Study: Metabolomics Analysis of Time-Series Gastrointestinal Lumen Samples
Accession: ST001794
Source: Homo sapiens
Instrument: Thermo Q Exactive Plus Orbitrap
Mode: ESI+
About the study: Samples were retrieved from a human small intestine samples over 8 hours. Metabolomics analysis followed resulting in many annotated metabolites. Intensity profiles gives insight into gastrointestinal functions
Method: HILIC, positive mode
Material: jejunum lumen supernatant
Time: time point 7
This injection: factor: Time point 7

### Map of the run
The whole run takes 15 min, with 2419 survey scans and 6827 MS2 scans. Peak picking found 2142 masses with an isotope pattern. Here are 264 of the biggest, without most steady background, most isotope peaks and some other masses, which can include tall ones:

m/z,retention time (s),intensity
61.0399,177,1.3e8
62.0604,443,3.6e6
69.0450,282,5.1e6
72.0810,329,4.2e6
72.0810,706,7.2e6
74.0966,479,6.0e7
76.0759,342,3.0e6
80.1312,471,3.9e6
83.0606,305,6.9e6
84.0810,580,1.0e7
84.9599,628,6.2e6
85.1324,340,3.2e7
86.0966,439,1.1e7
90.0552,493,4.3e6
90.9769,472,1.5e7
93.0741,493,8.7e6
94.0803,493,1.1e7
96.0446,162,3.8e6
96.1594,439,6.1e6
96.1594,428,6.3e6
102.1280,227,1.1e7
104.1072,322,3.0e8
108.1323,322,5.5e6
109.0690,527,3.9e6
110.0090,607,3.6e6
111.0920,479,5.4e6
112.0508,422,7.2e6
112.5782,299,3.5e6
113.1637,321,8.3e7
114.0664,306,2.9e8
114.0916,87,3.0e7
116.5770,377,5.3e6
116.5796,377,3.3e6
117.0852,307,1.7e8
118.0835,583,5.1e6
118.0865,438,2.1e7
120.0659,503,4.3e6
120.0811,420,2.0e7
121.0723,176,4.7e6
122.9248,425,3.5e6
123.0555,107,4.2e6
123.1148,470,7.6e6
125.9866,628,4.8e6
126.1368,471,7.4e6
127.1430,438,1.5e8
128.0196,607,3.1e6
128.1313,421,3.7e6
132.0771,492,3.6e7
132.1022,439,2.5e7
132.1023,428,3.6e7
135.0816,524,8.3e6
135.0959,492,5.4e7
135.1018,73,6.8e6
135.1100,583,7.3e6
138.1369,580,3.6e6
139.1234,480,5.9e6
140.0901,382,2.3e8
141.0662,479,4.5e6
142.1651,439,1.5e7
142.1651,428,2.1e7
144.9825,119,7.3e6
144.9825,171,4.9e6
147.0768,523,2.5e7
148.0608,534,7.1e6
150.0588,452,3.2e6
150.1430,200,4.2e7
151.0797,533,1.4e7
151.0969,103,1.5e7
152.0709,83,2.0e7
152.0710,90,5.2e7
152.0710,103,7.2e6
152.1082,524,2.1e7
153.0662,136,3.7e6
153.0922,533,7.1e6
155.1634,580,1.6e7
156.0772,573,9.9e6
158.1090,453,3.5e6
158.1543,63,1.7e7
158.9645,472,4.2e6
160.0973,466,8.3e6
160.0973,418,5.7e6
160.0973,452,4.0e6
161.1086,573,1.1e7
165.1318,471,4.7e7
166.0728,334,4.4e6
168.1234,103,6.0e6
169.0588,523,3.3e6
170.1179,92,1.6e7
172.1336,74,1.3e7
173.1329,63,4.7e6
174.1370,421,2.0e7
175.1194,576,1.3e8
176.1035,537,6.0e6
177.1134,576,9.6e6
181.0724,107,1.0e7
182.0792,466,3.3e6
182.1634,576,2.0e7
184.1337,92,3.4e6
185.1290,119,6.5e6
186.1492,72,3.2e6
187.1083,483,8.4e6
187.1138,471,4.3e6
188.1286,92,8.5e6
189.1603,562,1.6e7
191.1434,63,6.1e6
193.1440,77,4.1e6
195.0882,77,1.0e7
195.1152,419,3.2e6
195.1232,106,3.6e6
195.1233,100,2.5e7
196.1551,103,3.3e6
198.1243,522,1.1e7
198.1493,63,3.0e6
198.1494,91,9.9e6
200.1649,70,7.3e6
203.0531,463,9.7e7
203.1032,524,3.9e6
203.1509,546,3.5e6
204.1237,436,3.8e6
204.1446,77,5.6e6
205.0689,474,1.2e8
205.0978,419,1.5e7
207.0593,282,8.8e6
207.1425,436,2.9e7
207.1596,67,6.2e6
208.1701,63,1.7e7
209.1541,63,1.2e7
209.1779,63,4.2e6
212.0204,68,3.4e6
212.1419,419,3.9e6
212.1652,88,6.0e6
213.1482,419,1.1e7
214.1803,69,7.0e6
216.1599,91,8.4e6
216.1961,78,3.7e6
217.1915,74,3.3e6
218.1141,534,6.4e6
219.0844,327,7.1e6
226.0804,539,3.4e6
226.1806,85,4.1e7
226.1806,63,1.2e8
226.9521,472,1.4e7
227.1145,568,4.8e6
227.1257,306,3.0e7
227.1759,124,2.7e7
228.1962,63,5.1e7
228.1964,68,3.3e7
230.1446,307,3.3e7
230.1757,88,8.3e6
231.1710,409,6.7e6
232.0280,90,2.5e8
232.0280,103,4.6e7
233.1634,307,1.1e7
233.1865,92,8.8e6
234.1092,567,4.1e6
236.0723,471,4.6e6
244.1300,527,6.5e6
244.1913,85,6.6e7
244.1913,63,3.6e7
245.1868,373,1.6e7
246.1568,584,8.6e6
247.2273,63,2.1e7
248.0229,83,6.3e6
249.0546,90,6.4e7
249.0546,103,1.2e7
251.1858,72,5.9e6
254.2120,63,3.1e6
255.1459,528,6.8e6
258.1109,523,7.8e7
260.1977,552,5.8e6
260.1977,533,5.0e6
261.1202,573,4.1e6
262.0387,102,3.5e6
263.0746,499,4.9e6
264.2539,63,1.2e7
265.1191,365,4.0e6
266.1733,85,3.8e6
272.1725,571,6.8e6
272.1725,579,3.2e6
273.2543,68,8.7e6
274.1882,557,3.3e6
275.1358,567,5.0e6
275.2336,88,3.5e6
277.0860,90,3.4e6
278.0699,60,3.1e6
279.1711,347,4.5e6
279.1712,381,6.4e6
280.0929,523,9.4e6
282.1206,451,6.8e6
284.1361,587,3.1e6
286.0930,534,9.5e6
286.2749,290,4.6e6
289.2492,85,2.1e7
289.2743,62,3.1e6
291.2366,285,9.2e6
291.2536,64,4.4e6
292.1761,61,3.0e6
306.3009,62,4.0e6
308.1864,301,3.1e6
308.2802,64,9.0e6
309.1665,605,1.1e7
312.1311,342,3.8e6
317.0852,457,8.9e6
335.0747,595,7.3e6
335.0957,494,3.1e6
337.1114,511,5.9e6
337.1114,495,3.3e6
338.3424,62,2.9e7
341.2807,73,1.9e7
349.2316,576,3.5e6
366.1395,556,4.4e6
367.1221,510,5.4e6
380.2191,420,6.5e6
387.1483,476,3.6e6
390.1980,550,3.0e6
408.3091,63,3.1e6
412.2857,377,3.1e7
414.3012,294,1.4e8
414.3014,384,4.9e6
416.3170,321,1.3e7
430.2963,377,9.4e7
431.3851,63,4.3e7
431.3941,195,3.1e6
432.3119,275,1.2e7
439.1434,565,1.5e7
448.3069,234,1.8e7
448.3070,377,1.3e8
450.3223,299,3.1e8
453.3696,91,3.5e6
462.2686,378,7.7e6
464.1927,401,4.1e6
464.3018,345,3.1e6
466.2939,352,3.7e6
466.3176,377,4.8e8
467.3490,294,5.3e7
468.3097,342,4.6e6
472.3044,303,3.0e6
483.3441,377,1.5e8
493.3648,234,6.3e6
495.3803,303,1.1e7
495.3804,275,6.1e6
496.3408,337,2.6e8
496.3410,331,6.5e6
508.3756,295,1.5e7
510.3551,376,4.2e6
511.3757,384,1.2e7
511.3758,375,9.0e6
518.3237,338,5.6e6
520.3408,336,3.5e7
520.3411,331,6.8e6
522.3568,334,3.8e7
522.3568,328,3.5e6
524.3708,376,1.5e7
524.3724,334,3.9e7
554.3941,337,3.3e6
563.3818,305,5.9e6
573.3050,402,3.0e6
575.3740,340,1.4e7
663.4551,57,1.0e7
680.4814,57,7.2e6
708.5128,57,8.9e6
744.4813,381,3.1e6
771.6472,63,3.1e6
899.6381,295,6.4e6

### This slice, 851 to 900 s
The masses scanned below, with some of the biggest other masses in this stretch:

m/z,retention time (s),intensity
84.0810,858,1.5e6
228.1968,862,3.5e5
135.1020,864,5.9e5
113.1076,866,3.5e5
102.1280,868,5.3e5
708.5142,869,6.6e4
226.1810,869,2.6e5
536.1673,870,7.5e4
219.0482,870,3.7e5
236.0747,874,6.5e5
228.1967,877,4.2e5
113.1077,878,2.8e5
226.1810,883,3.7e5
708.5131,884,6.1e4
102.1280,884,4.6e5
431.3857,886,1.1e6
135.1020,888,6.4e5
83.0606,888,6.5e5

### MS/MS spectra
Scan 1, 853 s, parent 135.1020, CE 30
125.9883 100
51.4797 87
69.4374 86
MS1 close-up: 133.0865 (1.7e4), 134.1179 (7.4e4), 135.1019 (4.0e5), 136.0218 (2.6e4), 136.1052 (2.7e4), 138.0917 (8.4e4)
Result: Composition C6H15O3+; not identified further. A better scan would help confirm this. Some main peaks are unassigned, so the spectrum may be mixed.

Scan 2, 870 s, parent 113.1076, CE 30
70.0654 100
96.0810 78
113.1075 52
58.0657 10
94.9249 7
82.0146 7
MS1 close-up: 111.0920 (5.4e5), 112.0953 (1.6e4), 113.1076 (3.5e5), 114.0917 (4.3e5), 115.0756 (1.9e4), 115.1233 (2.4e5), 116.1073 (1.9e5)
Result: Composition C6H13N2+; not identified further.
Peak assignments:
58.0657 C3H8N+ (C3H5N lost)
70.0654 C4H8N+ (C2H5N lost)
96.0810 C6H10N+ (NH3 lost)
113.1075 C6H13N2+ precursor

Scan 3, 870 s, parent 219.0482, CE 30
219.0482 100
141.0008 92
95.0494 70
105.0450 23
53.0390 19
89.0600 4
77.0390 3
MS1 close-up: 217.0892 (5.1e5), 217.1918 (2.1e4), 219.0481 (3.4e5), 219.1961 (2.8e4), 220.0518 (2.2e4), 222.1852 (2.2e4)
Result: Composition C12H11O2S+; not identified further. Class: Benzene and substituted derivatives.
Peak assignments:
53.0390 C4H5+ (C8H6O2S lost)
95.0494 C6H7O+ (C6H4OS lost)
141.0008 C6H5O2S+ (C6H6 lost)
219.0482 C12H11O2S+ precursor

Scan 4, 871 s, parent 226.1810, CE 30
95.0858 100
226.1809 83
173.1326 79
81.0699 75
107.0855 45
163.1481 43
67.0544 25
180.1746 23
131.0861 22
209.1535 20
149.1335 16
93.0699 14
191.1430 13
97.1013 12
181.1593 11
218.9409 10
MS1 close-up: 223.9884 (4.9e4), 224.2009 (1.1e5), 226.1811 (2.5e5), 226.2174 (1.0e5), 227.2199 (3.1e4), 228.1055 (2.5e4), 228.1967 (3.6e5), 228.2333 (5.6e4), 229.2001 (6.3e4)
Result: Composition C13H24NO2+; not identified further.
Peak assignments:
67.0544 C5H7+ (C8H17NO2 lost)
81.0699 C6H9+ (C7H15NO2 lost)
93.0699 C7H9+ (C6H15NO2 lost)
95.0858 C7H11+ (C6H13NO2 lost)
97.1013 C7H13+ (C6H11NO2 lost)
107.0855 C8H11+ (C5H13NO2 lost)
131.0861 C10H11+
149.1335 C11H17+ (C2H7NO2 lost)
163.1481 C12H19+ (CH5NO2 lost)
173.1326 C13H17+ (2 H2O + NH3 lost)
180.1746 C12H22N+ (CH2O2 lost)
181.1593 C12H21O+ (CH3NO lost)
191.1430 C13H19O+ (H2O + NH3 lost)
209.1535 C13H21O2+ (NH3 lost)
226.1809 C13H24NO2+ precursor

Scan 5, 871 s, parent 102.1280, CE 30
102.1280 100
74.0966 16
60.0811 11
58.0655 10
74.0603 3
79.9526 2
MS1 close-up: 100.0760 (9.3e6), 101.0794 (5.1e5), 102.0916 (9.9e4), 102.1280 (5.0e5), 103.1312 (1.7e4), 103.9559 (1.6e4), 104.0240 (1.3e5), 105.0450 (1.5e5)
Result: Composition C6H16N+; not identified further.
Peak assignments:
58.0655 C3H8N+ (C3H8 lost)
60.0811 C3H10N+ (C3H6 lost)
74.0966 C4H12N+ (C2H4 lost)
102.1280 C6H16N+ precursor

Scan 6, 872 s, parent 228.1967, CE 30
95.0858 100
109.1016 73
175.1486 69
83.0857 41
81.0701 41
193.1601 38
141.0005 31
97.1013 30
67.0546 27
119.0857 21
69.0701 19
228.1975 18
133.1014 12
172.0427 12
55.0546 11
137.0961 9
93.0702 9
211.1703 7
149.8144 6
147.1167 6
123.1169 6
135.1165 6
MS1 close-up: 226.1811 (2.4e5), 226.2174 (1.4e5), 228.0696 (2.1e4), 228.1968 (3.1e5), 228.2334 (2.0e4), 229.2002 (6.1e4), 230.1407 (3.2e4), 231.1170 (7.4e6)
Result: Composition C13H26NO2+; not identified further.
Peak assignments:
55.0546 C4H7+ (C9H19NO2 lost)
67.0546 C5H7+ (C8H19NO2 lost)
69.0701 C5H9+ (C8H17NO2 lost)
81.0701 C6H9+ (C7H17NO2 lost)
83.0857 C6H11+ (C7H15NO2 lost)
93.0702 C7H9+
95.0858 C7H11+ (C6H15NO2 lost)
97.1013 C7H13+ (C6H13NO2 lost)
109.1016 C8H13+ (C5H13NO2 lost)
119.0857 C9H11+
123.1169 C9H15+ (C4H11NO2 lost)
133.1014 C10H13+
135.1165 C10H15+
147.1167 C11H15+
175.1486 C13H19+ (2 H2O + NH3 lost)
193.1601 C13H21O+ (H2O + NH3 lost)
211.1703 C13H23O2+ (NH3 lost)
228.1975 C13H26NO2+ precursor

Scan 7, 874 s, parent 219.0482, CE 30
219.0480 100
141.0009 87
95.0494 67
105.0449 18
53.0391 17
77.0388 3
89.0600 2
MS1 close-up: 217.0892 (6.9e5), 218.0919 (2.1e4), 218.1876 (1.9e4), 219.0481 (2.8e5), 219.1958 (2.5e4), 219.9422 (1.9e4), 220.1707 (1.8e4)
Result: C12H11O2S+; most likely C12H10O2S as [M+H]+. No structure assigned.
Ranked candidates for C12H10O2S [M+H]+:
Diphenylsulfone, O=S(=O)(c1ccccc1)c1ccccc1 47%
none of these 53%
Peak assignments:
53.0391 C4H5+ (C8H6O2S lost)
95.0494 C6H7O+ (C6H4OS lost)
141.0009 C6H5O2S+ (C6H6 lost)
219.0480 C12H11O2S+ precursor

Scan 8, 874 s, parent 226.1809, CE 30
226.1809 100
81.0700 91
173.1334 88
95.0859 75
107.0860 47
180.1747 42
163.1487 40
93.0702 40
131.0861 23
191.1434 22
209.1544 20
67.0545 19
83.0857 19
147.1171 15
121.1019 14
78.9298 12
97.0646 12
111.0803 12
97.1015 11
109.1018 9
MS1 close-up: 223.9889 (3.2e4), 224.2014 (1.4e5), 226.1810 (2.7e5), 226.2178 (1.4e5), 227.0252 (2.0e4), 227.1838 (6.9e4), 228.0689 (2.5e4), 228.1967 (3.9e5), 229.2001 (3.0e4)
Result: Composition C13H24NO2+; not identified further.
Peak assignments:
67.0545 C5H7+ (C8H17NO2 lost)
81.0700 C6H9+ (C7H15NO2 lost)
83.0857 C6H11+ (C7H13NO2 lost)
93.0702 C7H9+ (C6H15NO2 lost)
95.0859 C7H11+ (C6H13NO2 lost)
97.0646 C6H9O+ (C7H15NO lost)
97.1015 C7H13+ (C6H11NO2 lost)
107.0860 C8H11+ (C5H13NO2 lost)
109.1018 C8H13+ (C5H11NO2 lost)
111.0803 C7H11O+ (C6H13NO lost)
121.1019 C9H13+ (C4H11NO2 lost)
131.0861 C10H11+
147.1171 C11H15+
163.1487 C12H19+ (CH5NO2 lost)
173.1334 C13H17+ (2 H2O + NH3 lost)
180.1747 C12H22N+ (CH2O2 lost)
191.1434 C13H19O+ (H2O + NH3 lost)
209.1544 C13H21O2+ (NH3 lost)
226.1809 C13H24NO2+ precursor

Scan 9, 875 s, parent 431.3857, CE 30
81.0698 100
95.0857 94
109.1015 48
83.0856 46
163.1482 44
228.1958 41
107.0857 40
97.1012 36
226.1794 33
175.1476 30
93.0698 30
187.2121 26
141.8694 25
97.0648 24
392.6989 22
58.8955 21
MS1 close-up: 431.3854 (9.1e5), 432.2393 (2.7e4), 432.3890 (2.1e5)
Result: The ion is best explained as C24H51N2O4+.
Peak assignments:
81.0698 C6H9+
83.0856 C6H11+
93.0698 C7H9+
95.0857 C7H11+
97.0648 C6H9O+
97.1012 C7H13+
107.0857 C8H11+
109.1015 C8H13+
163.1482 C12H19+
228.1958 C13H26NO2+

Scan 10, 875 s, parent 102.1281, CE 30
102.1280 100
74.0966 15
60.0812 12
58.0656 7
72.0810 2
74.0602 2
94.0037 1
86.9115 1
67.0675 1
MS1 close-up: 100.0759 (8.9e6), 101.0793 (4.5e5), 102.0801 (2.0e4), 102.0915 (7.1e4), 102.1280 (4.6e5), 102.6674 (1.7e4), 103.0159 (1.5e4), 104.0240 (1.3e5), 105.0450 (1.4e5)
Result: Composition C6H16N+; not identified further.
Peak assignments:
58.0656 C3H8N+ (C3H8 lost)
60.0812 C3H10N+ (C3H6 lost)
72.0810 C4H10N+ (C2H6 lost)
74.0966 C4H12N+ (C2H4 lost)
102.1280 C6H16N+ precursor

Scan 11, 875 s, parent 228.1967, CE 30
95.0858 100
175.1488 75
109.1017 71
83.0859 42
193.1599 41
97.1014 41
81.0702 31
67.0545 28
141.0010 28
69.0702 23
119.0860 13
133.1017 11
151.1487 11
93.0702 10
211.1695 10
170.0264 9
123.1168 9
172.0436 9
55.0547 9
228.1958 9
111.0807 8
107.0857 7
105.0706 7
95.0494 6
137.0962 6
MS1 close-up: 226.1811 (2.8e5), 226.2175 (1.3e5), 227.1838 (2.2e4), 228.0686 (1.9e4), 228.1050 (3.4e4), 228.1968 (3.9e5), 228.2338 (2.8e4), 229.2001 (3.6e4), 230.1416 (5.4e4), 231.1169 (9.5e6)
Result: Composition C13H26NO2+; not identified further.
Peak assignments:
55.0547 C4H7+ (C9H19NO2 lost)
67.0545 C5H7+ (C8H19NO2 lost)
69.0702 C5H9+ (C8H17NO2 lost)
81.0702 C6H9+ (C7H17NO2 lost)
83.0859 C6H11+ (C7H15NO2 lost)
93.0702 C7H9+
95.0494 C6H7O+
95.0858 C7H11+ (C6H15NO2 lost)
97.1014 C7H13+ (C6H13NO2 lost)
105.0706 C8H9+
107.0857 C8H11+
109.1017 C8H13+ (C5H13NO2 lost)
111.0807 C7H11O+ (C6H15NO lost)
119.0860 C9H11+
123.1168 C9H15+ (C4H11NO2 lost)
133.1017 C10H13+
151.1487 C11H19+ (C2H7NO2 lost)
175.1488 C13H19+ (2 H2O + NH3 lost)
193.1599 C13H21O+ (H2O + NH3 lost)
211.1695 C13H23O2+ (NH3 lost)
228.1958 C13H26NO2+ precursor

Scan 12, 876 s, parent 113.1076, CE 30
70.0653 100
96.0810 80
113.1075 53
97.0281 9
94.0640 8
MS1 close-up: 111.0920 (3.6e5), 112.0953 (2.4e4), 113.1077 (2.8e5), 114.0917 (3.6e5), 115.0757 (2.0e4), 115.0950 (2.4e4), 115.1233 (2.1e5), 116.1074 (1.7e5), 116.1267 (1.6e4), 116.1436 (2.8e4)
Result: C6H13N2+; most likely C6H12N2 as [M+H]+. No structure assigned.
Peak assignments:
70.0653 C4H8N+ (C2H5N lost)
96.0810 C6H10N+ (NH3 lost)
113.1075 C6H13N2+ precursor

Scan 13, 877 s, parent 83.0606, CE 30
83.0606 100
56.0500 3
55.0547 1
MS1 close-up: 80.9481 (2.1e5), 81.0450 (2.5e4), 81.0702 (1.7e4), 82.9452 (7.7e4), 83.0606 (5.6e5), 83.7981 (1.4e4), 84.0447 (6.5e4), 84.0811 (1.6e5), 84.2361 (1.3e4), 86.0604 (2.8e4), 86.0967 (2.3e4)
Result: C4H7N2+; most likely C4H6N2 as [M+H]+. No structure assigned.
Ranked candidates for C4H6N2 [M+H]+:
Fomepizole, Cc1cn[nH]c1 35%
4-methylimidazole, Cc1cnc[nH]1 5%
N-methylpyrazole, Cn1cccn1 4%
5-methyl-1H-pyrazole, Cc1ccn[nH]1 3%
1-Methylimidazole, Cn1ccnc1 3%
none of these 50%
Peak assignments:
56.0500 C3H6N+ (HCN lost)
83.0606 C4H7N2+ precursor

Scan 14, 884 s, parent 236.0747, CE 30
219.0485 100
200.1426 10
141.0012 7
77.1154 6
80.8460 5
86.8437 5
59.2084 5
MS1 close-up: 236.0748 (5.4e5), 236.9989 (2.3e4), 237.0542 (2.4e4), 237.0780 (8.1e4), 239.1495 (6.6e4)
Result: Composition C12H14NO2S+; not identified further.
Peak assignments:
141.0012 C6H5O2S+ (C6H9N lost)
219.0485 C12H11O2S+ (NH3 lost)

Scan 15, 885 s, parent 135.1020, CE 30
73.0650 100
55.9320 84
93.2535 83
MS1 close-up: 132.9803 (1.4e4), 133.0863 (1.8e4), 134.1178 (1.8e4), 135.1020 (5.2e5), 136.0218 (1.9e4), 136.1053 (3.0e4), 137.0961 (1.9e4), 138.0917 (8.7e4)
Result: Composition C6H15O3+; not identified further. A better scan would help confirm this. Some main peaks are unassigned, so the spectrum may be mixed.

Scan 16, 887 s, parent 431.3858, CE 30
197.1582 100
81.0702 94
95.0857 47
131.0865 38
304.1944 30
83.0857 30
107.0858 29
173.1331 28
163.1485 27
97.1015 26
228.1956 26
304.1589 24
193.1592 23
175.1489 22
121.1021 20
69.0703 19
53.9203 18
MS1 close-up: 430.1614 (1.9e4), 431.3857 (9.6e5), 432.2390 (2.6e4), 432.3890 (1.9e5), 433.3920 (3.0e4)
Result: Small ions: 173.1331 C13H17+, 163.1485 C12H19+, 107.0858 C8H11+, 97.1015 C7H13+, 95.0857 C7H11+, 83.0857 C6H11+, 81.0702 C6H9+, 69.0703 C5H9+.

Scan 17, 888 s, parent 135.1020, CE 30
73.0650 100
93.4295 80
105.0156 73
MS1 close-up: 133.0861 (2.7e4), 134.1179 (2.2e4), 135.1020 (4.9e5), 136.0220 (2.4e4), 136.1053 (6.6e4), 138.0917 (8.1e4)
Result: Composition C6H15O3+; not identified further. A better scan would help confirm this. Some main peaks are unassigned, so the spectrum may be mixed.

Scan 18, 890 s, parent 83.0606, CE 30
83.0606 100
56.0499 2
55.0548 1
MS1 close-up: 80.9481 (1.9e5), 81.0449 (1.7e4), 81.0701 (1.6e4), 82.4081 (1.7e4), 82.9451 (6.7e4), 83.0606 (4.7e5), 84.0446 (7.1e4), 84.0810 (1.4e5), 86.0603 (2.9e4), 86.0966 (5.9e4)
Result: C4H7N2+; most likely C4H6N2 as [M+H]+. No structure assigned.
Ranked candidates for C4H6N2 [M+H]+:
Fomepizole, Cc1cn[nH]c1 35%
4-methylimidazole, Cc1cnc[nH]1 5%
N-methylpyrazole, Cn1cccn1 4%
5-methyl-1H-pyrazole, Cc1ccn[nH]1 3%
1-Methylimidazole, Cn1ccnc1 3%
none of these 50%
Peak assignments:
56.0499 C3H6N+ (HCN lost)
83.0606 C4H7N2+ precursor

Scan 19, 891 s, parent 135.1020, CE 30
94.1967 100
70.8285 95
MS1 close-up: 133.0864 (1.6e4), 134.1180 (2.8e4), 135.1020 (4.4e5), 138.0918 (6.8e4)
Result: Composition C6H15O3+; not identified further. A better scan would help confirm this. Some main peaks are unassigned, so the spectrum may be mixed.

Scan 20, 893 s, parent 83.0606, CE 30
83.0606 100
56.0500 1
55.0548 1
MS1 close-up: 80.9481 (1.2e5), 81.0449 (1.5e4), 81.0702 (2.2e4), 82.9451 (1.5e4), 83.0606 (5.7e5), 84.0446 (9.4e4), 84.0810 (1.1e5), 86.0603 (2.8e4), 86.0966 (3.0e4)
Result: C4H7N2+; most likely C4H6N2 as [M+H]+. No structure assigned.
Ranked candidates for C4H6N2 [M+H]+:
Fomepizole, Cc1cn[nH]c1 35%
4-methylimidazole, Cc1cnc[nH]1 5%
N-methylpyrazole, Cn1cccn1 4%
5-methyl-1H-pyrazole, Cc1ccn[nH]1 3%
1-Methylimidazole, Cn1ccnc1 3%
none of these 50%
Peak assignments:
56.0500 C3H6N+ (HCN lost)
83.0606 C4H7N2+ precursor

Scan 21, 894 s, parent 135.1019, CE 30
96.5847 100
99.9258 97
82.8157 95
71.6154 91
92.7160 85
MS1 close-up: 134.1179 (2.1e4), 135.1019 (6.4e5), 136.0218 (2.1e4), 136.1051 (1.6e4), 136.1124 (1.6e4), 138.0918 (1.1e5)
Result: Composition C6H15O3+; not identified further. A better scan would help confirm this. Some main peaks are unassigned, so the spectrum may be mixed.

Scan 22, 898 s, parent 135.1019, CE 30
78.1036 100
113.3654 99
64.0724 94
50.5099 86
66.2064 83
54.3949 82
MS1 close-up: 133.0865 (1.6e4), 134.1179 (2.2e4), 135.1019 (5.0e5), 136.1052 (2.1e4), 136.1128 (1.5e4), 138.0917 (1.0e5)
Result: Best ion formula, uncertain: C6H15O3+. A better scan would help confirm this. Some main peaks are unassigned, so the spectrum may be mixed.

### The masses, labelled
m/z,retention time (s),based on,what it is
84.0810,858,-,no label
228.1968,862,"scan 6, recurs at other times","C13H26NO2+ (perhaps background, or a peak's tail)"
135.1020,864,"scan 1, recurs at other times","probably C6H15O3+ (the spectrum may be mixed) (perhaps background, or a peak's tail)"
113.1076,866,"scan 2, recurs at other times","C6H13N2+ (perhaps background, or a peak's tail)"
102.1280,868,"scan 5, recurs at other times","C6H16N+ (perhaps background, or a peak's tail)"
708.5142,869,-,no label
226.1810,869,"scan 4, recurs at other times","C13H24NO2+ (perhaps background, or a peak's tail)"
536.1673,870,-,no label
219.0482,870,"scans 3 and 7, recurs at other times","probably C12H10O2S [M+H]+ (perhaps background, or a peak's tail)"
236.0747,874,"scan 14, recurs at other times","C12H14NO2S+ (perhaps background, or a peak's tail)"
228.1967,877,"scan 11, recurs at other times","C13H26NO2+ (perhaps background, or a peak's tail)"
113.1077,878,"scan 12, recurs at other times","probably C6H12N2 [M+H]+ (perhaps background, or a peak's tail)"
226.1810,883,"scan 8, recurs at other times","C13H24NO2+ (perhaps background, or a peak's tail)"
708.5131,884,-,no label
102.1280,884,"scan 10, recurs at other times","C6H16N+ (perhaps background, or a peak's tail)"
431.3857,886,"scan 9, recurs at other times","C24H51N2O4+ (perhaps background, or a peak's tail)"
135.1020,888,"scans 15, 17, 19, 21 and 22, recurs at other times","probably C6H15O3+ (the spectrum may be mixed) (perhaps background, or a peak's tail)"
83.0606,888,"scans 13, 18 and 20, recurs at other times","probably C4H6N2 [M+H]+ (perhaps background, or a peak's tail)"